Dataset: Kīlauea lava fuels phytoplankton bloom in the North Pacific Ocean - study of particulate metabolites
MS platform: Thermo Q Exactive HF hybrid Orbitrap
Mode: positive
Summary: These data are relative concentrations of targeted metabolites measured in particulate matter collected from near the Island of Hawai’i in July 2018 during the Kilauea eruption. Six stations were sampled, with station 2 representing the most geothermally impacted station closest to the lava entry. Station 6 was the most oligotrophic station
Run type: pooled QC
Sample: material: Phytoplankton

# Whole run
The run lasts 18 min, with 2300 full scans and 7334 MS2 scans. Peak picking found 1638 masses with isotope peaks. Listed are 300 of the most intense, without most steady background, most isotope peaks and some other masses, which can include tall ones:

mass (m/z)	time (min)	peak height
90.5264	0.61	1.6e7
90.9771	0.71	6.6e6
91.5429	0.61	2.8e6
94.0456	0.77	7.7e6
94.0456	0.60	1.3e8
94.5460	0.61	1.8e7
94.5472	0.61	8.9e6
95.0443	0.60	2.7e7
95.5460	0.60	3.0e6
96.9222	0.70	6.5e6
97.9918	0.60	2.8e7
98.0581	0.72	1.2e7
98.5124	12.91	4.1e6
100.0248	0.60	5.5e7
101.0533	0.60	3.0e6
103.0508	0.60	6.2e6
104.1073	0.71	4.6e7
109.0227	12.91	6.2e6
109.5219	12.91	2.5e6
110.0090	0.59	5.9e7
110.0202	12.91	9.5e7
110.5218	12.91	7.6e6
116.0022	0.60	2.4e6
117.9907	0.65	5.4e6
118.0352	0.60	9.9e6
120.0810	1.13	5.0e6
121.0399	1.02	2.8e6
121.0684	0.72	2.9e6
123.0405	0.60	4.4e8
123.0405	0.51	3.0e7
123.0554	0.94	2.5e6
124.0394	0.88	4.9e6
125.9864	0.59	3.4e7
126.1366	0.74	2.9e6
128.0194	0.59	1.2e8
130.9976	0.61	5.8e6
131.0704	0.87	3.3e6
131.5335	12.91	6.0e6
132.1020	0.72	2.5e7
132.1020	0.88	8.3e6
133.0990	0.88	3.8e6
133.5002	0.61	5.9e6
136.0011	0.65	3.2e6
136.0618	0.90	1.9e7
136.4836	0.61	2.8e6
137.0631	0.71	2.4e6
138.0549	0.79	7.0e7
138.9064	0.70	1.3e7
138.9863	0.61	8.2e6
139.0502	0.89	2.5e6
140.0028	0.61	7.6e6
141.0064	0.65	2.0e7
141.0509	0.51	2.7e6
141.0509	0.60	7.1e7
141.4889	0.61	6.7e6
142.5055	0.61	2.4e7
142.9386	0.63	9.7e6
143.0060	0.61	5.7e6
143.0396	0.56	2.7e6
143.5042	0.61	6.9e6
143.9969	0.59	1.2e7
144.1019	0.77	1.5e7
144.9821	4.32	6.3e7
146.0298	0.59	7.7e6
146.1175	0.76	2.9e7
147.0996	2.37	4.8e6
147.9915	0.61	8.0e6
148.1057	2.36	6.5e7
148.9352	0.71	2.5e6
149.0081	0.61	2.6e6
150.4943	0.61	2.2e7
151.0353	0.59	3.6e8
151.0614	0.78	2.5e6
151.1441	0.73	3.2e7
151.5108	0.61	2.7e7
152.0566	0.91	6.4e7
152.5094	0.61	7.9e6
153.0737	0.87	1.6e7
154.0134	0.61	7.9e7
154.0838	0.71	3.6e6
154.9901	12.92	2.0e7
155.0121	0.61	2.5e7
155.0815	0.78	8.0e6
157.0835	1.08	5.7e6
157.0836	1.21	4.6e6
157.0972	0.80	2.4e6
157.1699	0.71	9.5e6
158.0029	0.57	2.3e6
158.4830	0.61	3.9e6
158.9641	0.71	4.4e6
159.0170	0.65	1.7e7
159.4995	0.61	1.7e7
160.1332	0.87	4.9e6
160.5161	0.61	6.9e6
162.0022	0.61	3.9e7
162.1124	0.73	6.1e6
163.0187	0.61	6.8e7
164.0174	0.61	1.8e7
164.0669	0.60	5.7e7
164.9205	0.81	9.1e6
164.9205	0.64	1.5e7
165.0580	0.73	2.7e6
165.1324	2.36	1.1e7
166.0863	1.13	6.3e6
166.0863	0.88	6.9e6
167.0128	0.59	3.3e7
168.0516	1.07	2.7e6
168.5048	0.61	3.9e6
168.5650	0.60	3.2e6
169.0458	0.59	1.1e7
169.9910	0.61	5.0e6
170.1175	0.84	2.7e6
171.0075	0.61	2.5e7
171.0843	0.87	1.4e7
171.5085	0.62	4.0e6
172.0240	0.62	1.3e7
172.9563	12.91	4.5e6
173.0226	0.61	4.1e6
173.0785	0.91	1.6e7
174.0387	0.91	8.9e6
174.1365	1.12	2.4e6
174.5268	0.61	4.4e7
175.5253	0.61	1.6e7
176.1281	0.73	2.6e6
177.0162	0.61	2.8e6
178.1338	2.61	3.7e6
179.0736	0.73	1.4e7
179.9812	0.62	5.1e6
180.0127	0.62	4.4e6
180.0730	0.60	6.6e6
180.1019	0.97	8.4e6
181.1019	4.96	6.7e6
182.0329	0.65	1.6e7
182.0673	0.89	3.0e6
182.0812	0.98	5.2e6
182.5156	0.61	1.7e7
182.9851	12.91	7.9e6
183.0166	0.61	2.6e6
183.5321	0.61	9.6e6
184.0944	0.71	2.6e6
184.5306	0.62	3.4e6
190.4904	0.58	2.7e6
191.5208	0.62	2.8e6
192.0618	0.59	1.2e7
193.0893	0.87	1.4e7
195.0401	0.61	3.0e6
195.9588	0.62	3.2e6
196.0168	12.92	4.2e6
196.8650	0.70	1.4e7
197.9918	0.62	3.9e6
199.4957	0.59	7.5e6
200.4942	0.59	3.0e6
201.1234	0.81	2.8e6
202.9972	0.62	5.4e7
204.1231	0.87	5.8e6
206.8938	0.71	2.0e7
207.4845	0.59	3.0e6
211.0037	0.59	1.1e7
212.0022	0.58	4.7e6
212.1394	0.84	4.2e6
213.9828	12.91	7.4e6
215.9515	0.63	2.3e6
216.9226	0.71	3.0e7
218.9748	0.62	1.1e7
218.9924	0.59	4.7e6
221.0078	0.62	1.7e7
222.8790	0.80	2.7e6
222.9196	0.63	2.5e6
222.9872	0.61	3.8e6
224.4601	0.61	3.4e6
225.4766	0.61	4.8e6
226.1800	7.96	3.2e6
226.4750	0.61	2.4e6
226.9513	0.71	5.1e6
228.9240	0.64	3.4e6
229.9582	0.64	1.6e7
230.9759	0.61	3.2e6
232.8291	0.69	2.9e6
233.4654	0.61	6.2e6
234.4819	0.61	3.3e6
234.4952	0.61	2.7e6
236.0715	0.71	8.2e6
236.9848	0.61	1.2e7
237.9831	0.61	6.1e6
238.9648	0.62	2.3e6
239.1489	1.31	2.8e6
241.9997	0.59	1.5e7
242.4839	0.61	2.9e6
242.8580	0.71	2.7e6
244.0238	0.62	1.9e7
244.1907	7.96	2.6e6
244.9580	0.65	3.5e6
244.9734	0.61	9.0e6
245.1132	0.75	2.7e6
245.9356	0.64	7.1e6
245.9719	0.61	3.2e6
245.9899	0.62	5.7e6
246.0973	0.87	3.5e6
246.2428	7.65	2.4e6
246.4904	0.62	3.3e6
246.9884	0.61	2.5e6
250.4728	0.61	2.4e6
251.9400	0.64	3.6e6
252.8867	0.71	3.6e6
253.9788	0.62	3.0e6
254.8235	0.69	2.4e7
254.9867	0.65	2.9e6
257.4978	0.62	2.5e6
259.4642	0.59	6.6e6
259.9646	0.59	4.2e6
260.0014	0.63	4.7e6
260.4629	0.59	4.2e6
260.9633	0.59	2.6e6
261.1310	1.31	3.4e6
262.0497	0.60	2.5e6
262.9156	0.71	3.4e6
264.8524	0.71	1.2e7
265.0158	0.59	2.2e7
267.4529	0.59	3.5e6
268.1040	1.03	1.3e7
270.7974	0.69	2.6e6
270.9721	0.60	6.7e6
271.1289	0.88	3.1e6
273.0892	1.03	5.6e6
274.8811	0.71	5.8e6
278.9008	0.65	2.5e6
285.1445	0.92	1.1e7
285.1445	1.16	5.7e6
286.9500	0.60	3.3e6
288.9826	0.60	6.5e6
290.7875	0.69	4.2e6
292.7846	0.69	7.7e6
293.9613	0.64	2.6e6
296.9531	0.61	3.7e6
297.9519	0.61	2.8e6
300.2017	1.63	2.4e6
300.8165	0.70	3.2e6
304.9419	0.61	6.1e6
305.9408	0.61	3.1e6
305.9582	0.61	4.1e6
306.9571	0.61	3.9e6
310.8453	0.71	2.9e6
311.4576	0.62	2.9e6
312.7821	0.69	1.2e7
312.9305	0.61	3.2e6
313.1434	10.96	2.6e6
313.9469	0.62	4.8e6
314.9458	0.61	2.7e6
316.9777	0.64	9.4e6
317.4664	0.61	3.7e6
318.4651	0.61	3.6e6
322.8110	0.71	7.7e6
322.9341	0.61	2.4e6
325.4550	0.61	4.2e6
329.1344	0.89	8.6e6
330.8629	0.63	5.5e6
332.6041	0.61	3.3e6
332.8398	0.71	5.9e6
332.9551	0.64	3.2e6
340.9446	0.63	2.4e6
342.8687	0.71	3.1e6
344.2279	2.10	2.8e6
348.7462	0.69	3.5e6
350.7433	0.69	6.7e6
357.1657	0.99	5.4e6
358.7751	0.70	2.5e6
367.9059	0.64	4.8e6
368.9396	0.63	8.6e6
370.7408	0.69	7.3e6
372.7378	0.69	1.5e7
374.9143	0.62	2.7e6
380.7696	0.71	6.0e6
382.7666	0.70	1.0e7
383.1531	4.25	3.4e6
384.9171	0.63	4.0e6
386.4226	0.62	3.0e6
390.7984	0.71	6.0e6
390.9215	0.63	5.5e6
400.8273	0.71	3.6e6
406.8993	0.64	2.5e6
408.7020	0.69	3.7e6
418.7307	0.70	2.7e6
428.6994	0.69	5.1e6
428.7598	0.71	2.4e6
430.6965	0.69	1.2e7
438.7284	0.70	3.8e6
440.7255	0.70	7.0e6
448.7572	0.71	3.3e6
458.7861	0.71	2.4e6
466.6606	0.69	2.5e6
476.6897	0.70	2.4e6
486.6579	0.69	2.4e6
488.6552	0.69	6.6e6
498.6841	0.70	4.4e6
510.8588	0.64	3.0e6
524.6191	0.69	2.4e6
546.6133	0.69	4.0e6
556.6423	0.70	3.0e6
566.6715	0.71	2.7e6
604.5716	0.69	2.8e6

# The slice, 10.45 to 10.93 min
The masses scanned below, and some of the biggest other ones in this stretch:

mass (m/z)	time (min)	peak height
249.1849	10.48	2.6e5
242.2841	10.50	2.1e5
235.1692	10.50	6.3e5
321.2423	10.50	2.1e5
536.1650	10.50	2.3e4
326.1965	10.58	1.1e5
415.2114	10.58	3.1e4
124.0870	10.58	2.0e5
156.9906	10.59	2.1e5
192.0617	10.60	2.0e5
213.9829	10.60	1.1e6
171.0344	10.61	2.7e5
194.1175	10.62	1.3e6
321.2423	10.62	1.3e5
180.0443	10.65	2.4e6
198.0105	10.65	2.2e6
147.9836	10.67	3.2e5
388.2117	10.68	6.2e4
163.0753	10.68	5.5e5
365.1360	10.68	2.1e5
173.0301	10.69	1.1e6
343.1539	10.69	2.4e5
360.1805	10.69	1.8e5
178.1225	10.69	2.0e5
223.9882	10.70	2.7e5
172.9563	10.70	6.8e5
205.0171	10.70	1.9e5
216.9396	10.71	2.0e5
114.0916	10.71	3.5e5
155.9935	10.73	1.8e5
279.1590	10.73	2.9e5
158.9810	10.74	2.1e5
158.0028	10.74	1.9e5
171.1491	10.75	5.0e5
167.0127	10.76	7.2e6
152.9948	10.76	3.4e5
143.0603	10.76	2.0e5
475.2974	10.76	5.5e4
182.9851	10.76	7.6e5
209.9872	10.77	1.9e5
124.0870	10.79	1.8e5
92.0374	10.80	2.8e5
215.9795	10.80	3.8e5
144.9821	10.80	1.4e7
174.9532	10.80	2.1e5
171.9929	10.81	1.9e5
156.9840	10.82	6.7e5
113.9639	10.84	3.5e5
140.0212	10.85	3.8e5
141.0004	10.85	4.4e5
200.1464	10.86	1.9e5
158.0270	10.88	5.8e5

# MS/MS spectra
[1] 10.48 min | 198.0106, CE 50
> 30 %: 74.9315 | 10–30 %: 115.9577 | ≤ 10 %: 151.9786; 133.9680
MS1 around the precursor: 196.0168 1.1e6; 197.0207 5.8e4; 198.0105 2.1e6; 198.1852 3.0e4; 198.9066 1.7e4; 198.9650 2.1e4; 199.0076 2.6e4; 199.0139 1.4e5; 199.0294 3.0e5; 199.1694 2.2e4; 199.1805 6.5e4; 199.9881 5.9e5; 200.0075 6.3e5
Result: Likely inorganic or metal-containing ion.

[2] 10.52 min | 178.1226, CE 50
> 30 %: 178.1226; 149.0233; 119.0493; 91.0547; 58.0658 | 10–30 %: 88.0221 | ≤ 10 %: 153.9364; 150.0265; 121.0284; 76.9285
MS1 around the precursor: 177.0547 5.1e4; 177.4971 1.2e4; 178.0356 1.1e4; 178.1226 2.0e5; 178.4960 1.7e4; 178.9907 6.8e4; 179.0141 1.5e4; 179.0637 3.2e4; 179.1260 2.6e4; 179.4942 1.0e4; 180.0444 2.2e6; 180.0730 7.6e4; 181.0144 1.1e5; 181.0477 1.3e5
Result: C11H16NO+; most likely C11H16NO as [M]+. No structure assigned.
Peak formulas, by exact mass: 58.0658 C3H8N+ | 91.0547 C7H7+ | 119.0493 C8H7O+ | 178.1226 C11H16NO+ (precursor)

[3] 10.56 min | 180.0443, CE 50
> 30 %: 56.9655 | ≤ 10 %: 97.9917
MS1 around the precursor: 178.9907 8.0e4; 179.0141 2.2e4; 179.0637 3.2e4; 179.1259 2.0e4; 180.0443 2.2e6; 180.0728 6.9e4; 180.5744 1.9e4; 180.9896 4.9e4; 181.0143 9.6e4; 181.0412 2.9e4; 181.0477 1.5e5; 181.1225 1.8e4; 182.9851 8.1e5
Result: Reads as calcium adduct ion (CaC6H10N3O+).

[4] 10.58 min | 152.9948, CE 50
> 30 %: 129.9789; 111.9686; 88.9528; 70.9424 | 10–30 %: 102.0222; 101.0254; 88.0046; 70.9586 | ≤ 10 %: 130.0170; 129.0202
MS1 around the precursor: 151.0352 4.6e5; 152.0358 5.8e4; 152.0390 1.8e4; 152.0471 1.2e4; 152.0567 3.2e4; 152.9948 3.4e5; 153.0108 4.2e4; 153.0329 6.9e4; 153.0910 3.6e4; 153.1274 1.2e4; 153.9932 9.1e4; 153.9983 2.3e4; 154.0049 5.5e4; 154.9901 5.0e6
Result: Likely inorganic or metal-containing ion.

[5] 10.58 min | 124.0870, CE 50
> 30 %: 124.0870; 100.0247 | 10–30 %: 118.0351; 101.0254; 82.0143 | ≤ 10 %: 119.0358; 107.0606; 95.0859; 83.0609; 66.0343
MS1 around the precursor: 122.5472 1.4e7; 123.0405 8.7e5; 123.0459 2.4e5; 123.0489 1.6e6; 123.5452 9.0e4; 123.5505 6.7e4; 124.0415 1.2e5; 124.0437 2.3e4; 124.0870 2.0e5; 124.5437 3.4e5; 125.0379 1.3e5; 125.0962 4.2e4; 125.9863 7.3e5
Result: Composition C6H10N3+; not identified further. Some main peaks are unassigned, so the spectrum may be mixed. The spectrum may be mixed.

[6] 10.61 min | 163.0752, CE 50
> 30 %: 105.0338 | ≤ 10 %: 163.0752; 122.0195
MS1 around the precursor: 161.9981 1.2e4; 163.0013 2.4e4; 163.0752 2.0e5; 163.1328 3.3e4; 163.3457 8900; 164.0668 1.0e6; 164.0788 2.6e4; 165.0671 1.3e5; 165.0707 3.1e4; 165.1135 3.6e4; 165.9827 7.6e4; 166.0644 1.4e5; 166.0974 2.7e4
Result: Composition C10H11O2+; not identified further.
Chance of each structure for C10H10O2 [M+H]+: Allyl benzoate, C=CCOC(=O)c1ccccc1 48% | Benzoylacetone, CC(=O)CC(=O)c1ccccc1 17% | other 35%
Peak formulas, by exact mass: 105.0338 C7H5O+ | 163.0752 C10H11O2+ (precursor)

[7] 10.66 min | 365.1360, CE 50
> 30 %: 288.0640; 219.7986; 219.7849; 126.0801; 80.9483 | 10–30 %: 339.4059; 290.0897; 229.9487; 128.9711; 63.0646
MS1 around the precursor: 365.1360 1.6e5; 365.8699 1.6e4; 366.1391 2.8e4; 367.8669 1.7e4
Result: Composition C20H22NaO5+; not identified further. This ion alone may not settle the call. Some main peaks are unassigned, so the spectrum may be mixed.

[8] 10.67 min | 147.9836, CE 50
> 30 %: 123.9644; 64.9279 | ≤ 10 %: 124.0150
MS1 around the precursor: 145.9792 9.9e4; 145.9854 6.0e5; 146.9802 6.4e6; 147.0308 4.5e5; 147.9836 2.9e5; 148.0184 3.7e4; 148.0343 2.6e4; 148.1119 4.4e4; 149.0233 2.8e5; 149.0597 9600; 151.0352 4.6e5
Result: Likely inorganic or metal-containing ion.

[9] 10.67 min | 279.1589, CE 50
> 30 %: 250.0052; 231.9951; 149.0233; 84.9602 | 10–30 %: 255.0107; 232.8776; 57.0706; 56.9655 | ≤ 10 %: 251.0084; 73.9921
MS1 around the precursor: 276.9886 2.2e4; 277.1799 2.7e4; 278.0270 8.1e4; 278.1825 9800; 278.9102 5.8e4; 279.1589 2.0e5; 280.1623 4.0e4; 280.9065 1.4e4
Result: C16H23O4+; most likely C16H22O4 as [M+H]+. No structure assigned. Some main peaks are unassigned, so the spectrum may be mixed.

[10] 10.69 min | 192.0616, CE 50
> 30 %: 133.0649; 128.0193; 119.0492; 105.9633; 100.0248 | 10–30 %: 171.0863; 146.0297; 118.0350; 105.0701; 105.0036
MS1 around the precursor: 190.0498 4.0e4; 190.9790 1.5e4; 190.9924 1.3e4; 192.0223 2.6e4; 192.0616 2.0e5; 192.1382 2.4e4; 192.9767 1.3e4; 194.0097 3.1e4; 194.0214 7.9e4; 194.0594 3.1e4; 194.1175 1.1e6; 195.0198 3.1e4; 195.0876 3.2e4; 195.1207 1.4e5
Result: No annotation.

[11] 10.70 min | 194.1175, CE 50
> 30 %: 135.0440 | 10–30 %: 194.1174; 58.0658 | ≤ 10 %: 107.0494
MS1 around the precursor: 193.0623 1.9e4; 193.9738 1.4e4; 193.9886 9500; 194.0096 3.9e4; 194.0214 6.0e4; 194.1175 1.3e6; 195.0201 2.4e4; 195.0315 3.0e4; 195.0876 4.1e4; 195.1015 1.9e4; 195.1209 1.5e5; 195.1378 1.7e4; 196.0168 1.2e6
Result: Tentatively (4-carboxyphenyl)methyl-trimethylazanium, C[N+](C)(C)Cc1ccc(C(=O)O)cc1 (C11H16NO2, [M]+).
Chance of each structure for C11H16NO2 [M]+: (4-carboxyphenyl)methyl-trimethylazanium, C[N+](C)(C)Cc1ccc(C(=O)O)cc1 58% | (3-carboxyphenyl)methyl-trimethylazanium, C[N+](C)(C)Cc1cccc(C(=O)O)c1 6% | other 36%
Peak formulas, by exact mass: 58.0658 C3H8N+ | 107.0494 C7H7O+ | 135.0440 C8H7O2+ | 194.1174 C11H16NO2+ (precursor)

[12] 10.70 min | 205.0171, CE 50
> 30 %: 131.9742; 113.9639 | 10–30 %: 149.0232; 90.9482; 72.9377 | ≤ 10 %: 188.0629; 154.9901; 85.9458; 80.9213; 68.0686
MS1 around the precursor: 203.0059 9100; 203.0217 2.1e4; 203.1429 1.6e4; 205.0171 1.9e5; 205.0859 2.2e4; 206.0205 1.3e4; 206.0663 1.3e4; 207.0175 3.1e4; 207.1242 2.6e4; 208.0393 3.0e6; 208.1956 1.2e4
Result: Likely inorganic or metal-containing ion.

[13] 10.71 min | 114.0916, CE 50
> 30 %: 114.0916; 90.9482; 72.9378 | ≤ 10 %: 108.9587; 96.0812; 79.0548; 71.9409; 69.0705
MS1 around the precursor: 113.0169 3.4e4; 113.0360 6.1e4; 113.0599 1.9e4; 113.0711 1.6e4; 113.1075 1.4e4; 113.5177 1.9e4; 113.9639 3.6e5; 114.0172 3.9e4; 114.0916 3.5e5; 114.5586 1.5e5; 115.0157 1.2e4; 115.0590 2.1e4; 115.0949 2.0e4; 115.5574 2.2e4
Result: Ion formula probably C6H12NO+. Some main peaks are unassigned, so the spectrum may be mixed. The spectrum may be mixed.

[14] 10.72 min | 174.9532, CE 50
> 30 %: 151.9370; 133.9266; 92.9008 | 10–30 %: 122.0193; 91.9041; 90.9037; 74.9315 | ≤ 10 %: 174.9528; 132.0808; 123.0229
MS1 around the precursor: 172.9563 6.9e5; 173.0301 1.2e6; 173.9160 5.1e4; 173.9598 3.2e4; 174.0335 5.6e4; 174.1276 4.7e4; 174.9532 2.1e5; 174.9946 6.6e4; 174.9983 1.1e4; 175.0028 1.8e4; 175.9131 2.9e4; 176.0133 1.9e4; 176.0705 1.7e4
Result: Likely inorganic or metal-containing ion.

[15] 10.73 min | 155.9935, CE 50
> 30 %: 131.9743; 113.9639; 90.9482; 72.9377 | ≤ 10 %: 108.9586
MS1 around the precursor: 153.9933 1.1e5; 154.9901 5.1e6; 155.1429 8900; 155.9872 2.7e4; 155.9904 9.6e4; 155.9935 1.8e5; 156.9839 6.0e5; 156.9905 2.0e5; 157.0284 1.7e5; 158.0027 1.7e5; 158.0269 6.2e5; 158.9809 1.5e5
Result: Likely inorganic or metal-containing ion.

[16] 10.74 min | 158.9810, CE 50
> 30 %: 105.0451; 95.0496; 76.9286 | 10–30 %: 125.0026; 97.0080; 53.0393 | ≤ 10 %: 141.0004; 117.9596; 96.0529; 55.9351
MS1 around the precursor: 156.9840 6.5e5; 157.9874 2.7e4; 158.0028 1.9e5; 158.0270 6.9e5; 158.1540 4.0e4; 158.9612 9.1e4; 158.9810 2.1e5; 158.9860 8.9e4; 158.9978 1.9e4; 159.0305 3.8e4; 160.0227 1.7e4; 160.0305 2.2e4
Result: No confident match or formula. The spectrum may be mixed.

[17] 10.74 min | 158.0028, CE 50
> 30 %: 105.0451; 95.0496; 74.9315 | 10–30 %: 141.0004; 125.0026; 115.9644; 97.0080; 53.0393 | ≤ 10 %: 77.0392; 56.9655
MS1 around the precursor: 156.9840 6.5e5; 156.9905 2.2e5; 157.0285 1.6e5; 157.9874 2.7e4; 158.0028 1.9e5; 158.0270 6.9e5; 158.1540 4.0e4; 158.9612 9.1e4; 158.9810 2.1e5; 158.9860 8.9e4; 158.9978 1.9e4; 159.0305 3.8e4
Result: No confident match or formula. The spectrum may be mixed.

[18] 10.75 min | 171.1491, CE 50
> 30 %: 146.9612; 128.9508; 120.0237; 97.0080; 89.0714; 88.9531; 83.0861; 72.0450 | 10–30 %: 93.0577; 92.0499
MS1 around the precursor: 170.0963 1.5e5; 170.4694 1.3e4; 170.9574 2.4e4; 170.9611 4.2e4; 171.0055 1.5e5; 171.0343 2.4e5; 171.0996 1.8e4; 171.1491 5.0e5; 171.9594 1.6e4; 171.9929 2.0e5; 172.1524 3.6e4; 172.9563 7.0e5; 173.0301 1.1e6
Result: C9H19N2O+; most likely C9H18N2O as [M+H]+. No structure assigned. Some main peaks are unassigned, so the spectrum may be mixed. The spectrum may be mixed.

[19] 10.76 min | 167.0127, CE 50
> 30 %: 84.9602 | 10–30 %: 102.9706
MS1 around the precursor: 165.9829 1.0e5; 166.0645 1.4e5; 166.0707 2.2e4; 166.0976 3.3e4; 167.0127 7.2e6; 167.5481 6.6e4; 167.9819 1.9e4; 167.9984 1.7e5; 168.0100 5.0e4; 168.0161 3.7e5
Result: Reads as calcium adduct ion (CaC5H7N2O2+).

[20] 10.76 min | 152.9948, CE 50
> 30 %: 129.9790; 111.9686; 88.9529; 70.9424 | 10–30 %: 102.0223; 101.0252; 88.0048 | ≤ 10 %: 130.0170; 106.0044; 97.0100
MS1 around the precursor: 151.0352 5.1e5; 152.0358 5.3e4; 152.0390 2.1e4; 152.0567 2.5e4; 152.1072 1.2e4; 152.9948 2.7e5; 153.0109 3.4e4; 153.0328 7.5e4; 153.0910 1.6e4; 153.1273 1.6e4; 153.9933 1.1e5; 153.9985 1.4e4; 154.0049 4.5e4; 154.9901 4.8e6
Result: Likely inorganic or metal-containing ion.

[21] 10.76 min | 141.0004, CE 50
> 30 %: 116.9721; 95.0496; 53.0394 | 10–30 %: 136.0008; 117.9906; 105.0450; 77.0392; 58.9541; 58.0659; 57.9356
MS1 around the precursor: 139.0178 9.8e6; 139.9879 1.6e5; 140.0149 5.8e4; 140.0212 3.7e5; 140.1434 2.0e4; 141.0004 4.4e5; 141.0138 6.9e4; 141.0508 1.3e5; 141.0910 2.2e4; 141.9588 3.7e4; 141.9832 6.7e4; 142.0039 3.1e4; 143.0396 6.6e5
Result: Composition C6H5O2S+; not identified further. Some main peaks are unassigned, so the spectrum may be mixed.

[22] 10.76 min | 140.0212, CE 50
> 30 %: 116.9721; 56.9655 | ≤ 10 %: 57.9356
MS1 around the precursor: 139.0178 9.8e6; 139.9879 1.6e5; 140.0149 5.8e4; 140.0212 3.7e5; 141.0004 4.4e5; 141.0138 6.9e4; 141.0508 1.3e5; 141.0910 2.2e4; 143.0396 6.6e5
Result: Likely inorganic or metal-containing ion.

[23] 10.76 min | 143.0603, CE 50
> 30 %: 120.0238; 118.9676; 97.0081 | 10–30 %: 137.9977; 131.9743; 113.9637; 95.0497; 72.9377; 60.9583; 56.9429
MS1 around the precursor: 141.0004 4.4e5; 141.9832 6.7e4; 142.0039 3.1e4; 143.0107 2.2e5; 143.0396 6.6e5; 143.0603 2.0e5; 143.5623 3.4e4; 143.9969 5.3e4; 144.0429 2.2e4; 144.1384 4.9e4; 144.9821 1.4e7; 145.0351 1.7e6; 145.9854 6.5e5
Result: No annotation. The spectrum may be mixed.

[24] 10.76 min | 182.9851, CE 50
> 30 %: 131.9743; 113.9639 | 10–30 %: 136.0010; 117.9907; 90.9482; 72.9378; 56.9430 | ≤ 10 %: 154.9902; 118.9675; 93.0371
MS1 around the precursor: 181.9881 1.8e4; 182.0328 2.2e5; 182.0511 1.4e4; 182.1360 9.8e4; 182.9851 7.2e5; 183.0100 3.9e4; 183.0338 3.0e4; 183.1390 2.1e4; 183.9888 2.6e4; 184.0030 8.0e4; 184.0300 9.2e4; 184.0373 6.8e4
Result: Likely inorganic or metal-containing ion.

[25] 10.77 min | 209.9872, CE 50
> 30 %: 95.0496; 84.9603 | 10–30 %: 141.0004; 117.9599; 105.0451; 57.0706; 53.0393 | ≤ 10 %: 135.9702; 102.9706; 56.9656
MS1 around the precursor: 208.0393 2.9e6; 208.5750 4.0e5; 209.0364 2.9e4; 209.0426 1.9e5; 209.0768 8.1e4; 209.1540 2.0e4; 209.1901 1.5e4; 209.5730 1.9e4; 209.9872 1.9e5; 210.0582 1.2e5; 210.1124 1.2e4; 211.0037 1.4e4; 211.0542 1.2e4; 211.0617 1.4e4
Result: No annotation.

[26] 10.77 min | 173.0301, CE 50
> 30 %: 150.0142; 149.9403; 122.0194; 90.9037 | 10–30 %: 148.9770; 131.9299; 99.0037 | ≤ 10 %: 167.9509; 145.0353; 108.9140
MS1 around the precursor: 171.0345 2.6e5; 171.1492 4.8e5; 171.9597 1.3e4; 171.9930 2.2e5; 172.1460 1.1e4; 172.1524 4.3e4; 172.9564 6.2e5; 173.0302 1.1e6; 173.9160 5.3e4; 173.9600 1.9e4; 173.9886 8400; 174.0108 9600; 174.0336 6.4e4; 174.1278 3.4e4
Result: Likely inorganic or metal-containing ion.

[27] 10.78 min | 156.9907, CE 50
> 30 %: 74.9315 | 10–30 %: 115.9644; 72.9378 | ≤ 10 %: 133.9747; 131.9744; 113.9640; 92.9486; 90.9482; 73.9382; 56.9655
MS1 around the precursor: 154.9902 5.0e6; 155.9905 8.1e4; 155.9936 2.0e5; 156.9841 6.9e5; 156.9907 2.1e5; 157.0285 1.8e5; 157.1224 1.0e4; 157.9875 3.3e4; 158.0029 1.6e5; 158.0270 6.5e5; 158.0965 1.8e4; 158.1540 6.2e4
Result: Likely inorganic or metal-containing ion. The spectrum may be mixed.

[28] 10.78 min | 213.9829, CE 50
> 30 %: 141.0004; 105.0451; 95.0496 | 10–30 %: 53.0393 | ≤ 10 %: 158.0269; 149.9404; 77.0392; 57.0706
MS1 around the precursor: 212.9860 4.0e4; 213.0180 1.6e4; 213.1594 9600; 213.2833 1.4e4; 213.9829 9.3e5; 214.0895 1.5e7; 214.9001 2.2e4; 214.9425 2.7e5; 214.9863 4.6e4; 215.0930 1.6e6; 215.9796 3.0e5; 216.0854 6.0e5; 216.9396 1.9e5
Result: No confident match or formula. The spectrum may be mixed.

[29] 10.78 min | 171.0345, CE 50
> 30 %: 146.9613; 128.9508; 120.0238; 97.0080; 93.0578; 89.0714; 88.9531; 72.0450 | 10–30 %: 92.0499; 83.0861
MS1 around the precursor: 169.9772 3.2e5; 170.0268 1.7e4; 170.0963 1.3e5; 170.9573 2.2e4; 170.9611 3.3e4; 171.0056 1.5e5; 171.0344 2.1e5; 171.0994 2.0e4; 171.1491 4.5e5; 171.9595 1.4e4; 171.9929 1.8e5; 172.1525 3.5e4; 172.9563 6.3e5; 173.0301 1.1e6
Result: Not annotated. The spectrum may be mixed.

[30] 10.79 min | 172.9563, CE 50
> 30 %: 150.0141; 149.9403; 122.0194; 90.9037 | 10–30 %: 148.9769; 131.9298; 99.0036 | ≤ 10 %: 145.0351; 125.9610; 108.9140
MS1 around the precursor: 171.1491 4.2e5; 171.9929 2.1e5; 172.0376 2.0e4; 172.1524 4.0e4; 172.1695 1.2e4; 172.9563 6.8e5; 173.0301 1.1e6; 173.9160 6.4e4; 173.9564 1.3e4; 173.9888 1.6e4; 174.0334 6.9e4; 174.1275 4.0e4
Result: Likely inorganic or metal-containing ion. This scan alone may not settle the call. The spectrum may be mixed.

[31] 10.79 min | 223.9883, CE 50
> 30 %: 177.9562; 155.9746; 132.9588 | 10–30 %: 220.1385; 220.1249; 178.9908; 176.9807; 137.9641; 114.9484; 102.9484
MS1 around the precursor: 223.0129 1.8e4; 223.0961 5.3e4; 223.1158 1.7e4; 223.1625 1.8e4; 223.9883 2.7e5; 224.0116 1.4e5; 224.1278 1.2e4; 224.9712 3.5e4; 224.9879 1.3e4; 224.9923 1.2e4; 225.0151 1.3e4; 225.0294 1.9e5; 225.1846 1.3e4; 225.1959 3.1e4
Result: Likely inorganic or metal-containing ion.

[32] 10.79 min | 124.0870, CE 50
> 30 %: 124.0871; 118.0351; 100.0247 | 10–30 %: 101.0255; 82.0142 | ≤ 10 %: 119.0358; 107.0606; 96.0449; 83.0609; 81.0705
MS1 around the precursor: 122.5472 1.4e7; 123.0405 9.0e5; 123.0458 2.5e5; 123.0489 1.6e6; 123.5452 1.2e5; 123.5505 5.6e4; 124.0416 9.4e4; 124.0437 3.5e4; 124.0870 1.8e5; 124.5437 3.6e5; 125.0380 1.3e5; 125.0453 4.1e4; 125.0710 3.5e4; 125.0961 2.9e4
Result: Composition C6H10N3+; not identified further. Some main peaks are unassigned, so the spectrum may be mixed. The spectrum may be mixed.

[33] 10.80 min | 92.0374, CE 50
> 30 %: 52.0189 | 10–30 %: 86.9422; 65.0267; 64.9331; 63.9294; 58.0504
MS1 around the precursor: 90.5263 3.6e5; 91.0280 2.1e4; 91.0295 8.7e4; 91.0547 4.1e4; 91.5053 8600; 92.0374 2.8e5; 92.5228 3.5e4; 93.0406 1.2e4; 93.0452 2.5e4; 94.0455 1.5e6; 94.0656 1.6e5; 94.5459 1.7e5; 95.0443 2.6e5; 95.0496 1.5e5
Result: Mass differences fit HCN to 65.0267, H2S to 58.0504.

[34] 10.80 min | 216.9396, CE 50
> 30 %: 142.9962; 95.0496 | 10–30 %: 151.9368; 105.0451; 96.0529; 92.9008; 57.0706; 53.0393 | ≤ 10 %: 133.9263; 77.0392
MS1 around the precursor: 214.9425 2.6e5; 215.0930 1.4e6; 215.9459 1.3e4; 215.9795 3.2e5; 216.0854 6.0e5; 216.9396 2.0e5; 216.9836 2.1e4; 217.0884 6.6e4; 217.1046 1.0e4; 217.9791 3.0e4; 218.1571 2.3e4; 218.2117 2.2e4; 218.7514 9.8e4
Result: Unknown.

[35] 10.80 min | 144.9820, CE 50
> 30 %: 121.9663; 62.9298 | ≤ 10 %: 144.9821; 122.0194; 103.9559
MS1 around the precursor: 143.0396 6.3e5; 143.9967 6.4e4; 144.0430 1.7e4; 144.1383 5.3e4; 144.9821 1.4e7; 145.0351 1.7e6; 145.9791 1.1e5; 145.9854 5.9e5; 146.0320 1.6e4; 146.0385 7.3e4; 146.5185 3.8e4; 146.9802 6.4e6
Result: Likely inorganic or metal-containing ion.

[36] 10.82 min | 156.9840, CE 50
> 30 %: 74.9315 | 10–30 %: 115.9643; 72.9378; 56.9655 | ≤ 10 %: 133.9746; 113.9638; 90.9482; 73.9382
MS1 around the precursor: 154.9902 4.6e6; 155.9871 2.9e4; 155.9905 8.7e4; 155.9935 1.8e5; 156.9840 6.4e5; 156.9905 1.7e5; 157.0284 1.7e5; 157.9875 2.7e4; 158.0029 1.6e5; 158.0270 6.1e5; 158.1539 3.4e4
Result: Likely inorganic or metal-containing ion.

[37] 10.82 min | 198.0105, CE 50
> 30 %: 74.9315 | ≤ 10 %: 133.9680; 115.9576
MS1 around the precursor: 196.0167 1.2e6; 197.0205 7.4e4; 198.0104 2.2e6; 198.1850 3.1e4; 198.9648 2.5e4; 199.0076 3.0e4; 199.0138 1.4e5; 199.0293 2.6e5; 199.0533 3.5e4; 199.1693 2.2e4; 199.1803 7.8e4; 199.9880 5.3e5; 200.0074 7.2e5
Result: Likely inorganic or metal-containing ion.

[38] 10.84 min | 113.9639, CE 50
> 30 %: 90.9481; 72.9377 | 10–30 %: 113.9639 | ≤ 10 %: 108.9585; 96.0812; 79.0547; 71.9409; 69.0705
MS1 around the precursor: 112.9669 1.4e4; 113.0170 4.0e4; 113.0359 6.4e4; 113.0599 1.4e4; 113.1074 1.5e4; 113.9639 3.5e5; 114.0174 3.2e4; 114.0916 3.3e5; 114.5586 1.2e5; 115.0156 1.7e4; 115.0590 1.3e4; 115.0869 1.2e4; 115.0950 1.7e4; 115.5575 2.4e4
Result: No confident match or formula. The spectrum may be mixed.

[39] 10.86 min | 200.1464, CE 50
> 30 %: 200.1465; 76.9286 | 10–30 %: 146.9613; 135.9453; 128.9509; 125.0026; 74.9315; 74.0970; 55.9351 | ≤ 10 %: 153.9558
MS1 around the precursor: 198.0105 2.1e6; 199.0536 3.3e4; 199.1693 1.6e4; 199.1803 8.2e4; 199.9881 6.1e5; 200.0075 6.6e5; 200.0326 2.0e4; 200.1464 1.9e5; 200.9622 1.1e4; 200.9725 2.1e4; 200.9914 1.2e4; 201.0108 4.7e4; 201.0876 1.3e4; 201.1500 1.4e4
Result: No annotation. The spectrum may be mixed.

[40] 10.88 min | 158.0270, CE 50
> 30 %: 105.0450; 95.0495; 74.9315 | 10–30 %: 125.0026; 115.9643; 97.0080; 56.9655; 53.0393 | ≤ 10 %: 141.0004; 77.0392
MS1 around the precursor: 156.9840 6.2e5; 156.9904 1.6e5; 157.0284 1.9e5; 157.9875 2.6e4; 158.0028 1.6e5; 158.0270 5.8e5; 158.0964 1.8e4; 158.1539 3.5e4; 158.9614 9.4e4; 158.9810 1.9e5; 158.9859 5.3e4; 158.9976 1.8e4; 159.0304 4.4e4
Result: Composition C6H8NO2S+; not identified further. Some main peaks are unassigned, so the spectrum may be mixed.

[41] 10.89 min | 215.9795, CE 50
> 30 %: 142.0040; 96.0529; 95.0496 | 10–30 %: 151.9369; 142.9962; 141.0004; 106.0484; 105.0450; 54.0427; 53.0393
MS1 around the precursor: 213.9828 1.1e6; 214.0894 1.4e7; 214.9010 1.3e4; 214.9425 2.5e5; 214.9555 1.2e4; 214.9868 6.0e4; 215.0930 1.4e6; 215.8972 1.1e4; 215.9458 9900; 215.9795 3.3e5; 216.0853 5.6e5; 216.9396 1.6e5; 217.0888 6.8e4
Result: Unknown. The spectrum may be mixed.

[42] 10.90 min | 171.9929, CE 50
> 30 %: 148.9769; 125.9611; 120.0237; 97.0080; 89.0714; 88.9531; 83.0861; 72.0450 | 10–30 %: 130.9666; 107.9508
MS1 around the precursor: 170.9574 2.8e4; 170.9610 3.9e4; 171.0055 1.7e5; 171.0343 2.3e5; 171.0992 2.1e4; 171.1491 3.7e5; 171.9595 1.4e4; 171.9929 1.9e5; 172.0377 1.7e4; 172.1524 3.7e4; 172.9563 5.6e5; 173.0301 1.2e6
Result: Reads as iron adduct ion (FeC4H8N2O2+). This scan alone may not settle the call.

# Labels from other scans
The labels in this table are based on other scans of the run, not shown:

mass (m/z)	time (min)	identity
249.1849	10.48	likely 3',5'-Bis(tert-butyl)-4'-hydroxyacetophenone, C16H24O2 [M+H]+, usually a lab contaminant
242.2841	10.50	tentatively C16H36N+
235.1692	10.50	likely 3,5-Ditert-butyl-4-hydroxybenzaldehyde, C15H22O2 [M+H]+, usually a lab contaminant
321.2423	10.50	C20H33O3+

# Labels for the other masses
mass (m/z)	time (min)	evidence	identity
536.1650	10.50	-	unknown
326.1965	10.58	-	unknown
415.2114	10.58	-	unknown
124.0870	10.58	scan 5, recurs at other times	probably C6H10N3+ (the spectrum may be mixed) (perhaps background, or a peak's tail)
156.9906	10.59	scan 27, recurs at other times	probably an inorganic or metal-containing ion (perhaps background, or a peak's tail)
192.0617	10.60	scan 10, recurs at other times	unknown (perhaps background, or a peak's tail)
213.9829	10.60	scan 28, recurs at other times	unknown (perhaps background, or a peak's tail)
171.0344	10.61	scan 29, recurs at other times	unknown (perhaps background, or a peak's tail)
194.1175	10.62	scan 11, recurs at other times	tentatively (4-carboxyphenyl)methyl-trimethylazanium, C11H16NO2 [M]+, usually a lab contaminant (perhaps background, or a peak's tail)
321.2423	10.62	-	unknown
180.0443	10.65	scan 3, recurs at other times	probably a calcium adduct ion (perhaps background, or a peak's tail)
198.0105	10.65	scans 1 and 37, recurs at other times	probably an inorganic or metal-containing ion (perhaps background, or a peak's tail)
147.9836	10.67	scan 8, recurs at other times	probably an inorganic or metal-containing ion (perhaps background, or a peak's tail)
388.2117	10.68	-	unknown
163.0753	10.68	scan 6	C10H11O2+
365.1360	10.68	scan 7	probably C20H22NaO5+ (the spectrum may be mixed), which with 343.1539 and 360.1805 fits [M+Na]+ of C20H22O5
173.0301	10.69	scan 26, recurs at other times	probably an inorganic or metal-containing ion (perhaps background, or a peak's tail)
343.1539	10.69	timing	probably [M+H]+ of the molecule that gives 365.1360 (C20H22O5)
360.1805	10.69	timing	probably [M+NH4]+ of the molecule that gives 365.1360 (C20H22O5)
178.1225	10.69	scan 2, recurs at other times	probably C11H16NO [M]+ (perhaps background, or a peak's tail)
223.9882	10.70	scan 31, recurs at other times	probably an inorganic or metal-containing ion (perhaps background, or a peak's tail)
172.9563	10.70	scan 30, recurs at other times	probably an inorganic or metal-containing ion (perhaps background, or a peak's tail)
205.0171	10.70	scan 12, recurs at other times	probably an inorganic or metal-containing ion (perhaps background, or a peak's tail)
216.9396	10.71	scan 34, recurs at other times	unknown (perhaps background, or a peak's tail)
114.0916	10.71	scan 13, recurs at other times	tentatively C6H12NO+ (the spectrum may be mixed) (perhaps background, or a peak's tail)
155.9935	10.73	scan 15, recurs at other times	probably an inorganic or metal-containing ion (perhaps background, or a peak's tail)
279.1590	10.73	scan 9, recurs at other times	probably C16H22O4 [M+H]+ (the spectrum may be mixed) (perhaps background, or a peak's tail)
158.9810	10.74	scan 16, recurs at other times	unknown (perhaps background, or a peak's tail)
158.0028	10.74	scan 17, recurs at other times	unknown (perhaps background, or a peak's tail)
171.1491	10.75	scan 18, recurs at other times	probably C9H18N2O [M+H]+ (the spectrum may be mixed) (perhaps background, or a peak's tail)
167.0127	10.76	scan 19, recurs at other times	probably a calcium adduct ion (perhaps background, or a peak's tail)
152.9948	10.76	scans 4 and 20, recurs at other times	probably an inorganic or metal-containing ion (perhaps background, or a peak's tail)
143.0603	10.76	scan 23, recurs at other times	unknown (perhaps background, or a peak's tail)
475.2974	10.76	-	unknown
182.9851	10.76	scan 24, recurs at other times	probably an inorganic or metal-containing ion (perhaps background, or a peak's tail)
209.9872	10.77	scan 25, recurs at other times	unknown (perhaps background, or a peak's tail)
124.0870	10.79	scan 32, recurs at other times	probably C6H10N3+ (the spectrum may be mixed) (perhaps background, or a peak's tail)
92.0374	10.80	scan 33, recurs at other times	unknown (perhaps background, or a peak's tail)
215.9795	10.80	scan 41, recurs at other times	unknown (perhaps background, or a peak's tail)
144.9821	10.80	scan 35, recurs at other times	probably an inorganic or metal-containing ion (perhaps background, or a peak's tail)
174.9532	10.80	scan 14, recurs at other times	probably an inorganic or metal-containing ion (perhaps background, or a peak's tail)
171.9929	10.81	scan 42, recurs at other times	probably an iron adduct ion (perhaps background, or a peak's tail)
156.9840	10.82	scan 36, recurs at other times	probably an inorganic or metal-containing ion (perhaps background, or a peak's tail)
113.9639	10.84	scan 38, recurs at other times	unknown (perhaps background, or a peak's tail)
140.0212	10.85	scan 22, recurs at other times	probably an inorganic or metal-containing ion (perhaps background, or a peak's tail)
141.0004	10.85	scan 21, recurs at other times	probably C6H5O2S+ (the spectrum may be mixed) (perhaps background, or a peak's tail)
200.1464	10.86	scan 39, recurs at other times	unknown (perhaps background, or a peak's tail)
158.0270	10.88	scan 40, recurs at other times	probably C6H8NO2S+ (the spectrum may be mixed) (perhaps background, or a peak's tail)

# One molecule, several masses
- At 10.68 min, 3 masses probably come from one molecule, C20H22O5: 365.1360 [M+Na]+, 343.1539 [M+H]+ and 360.1805 [M+NH4]+.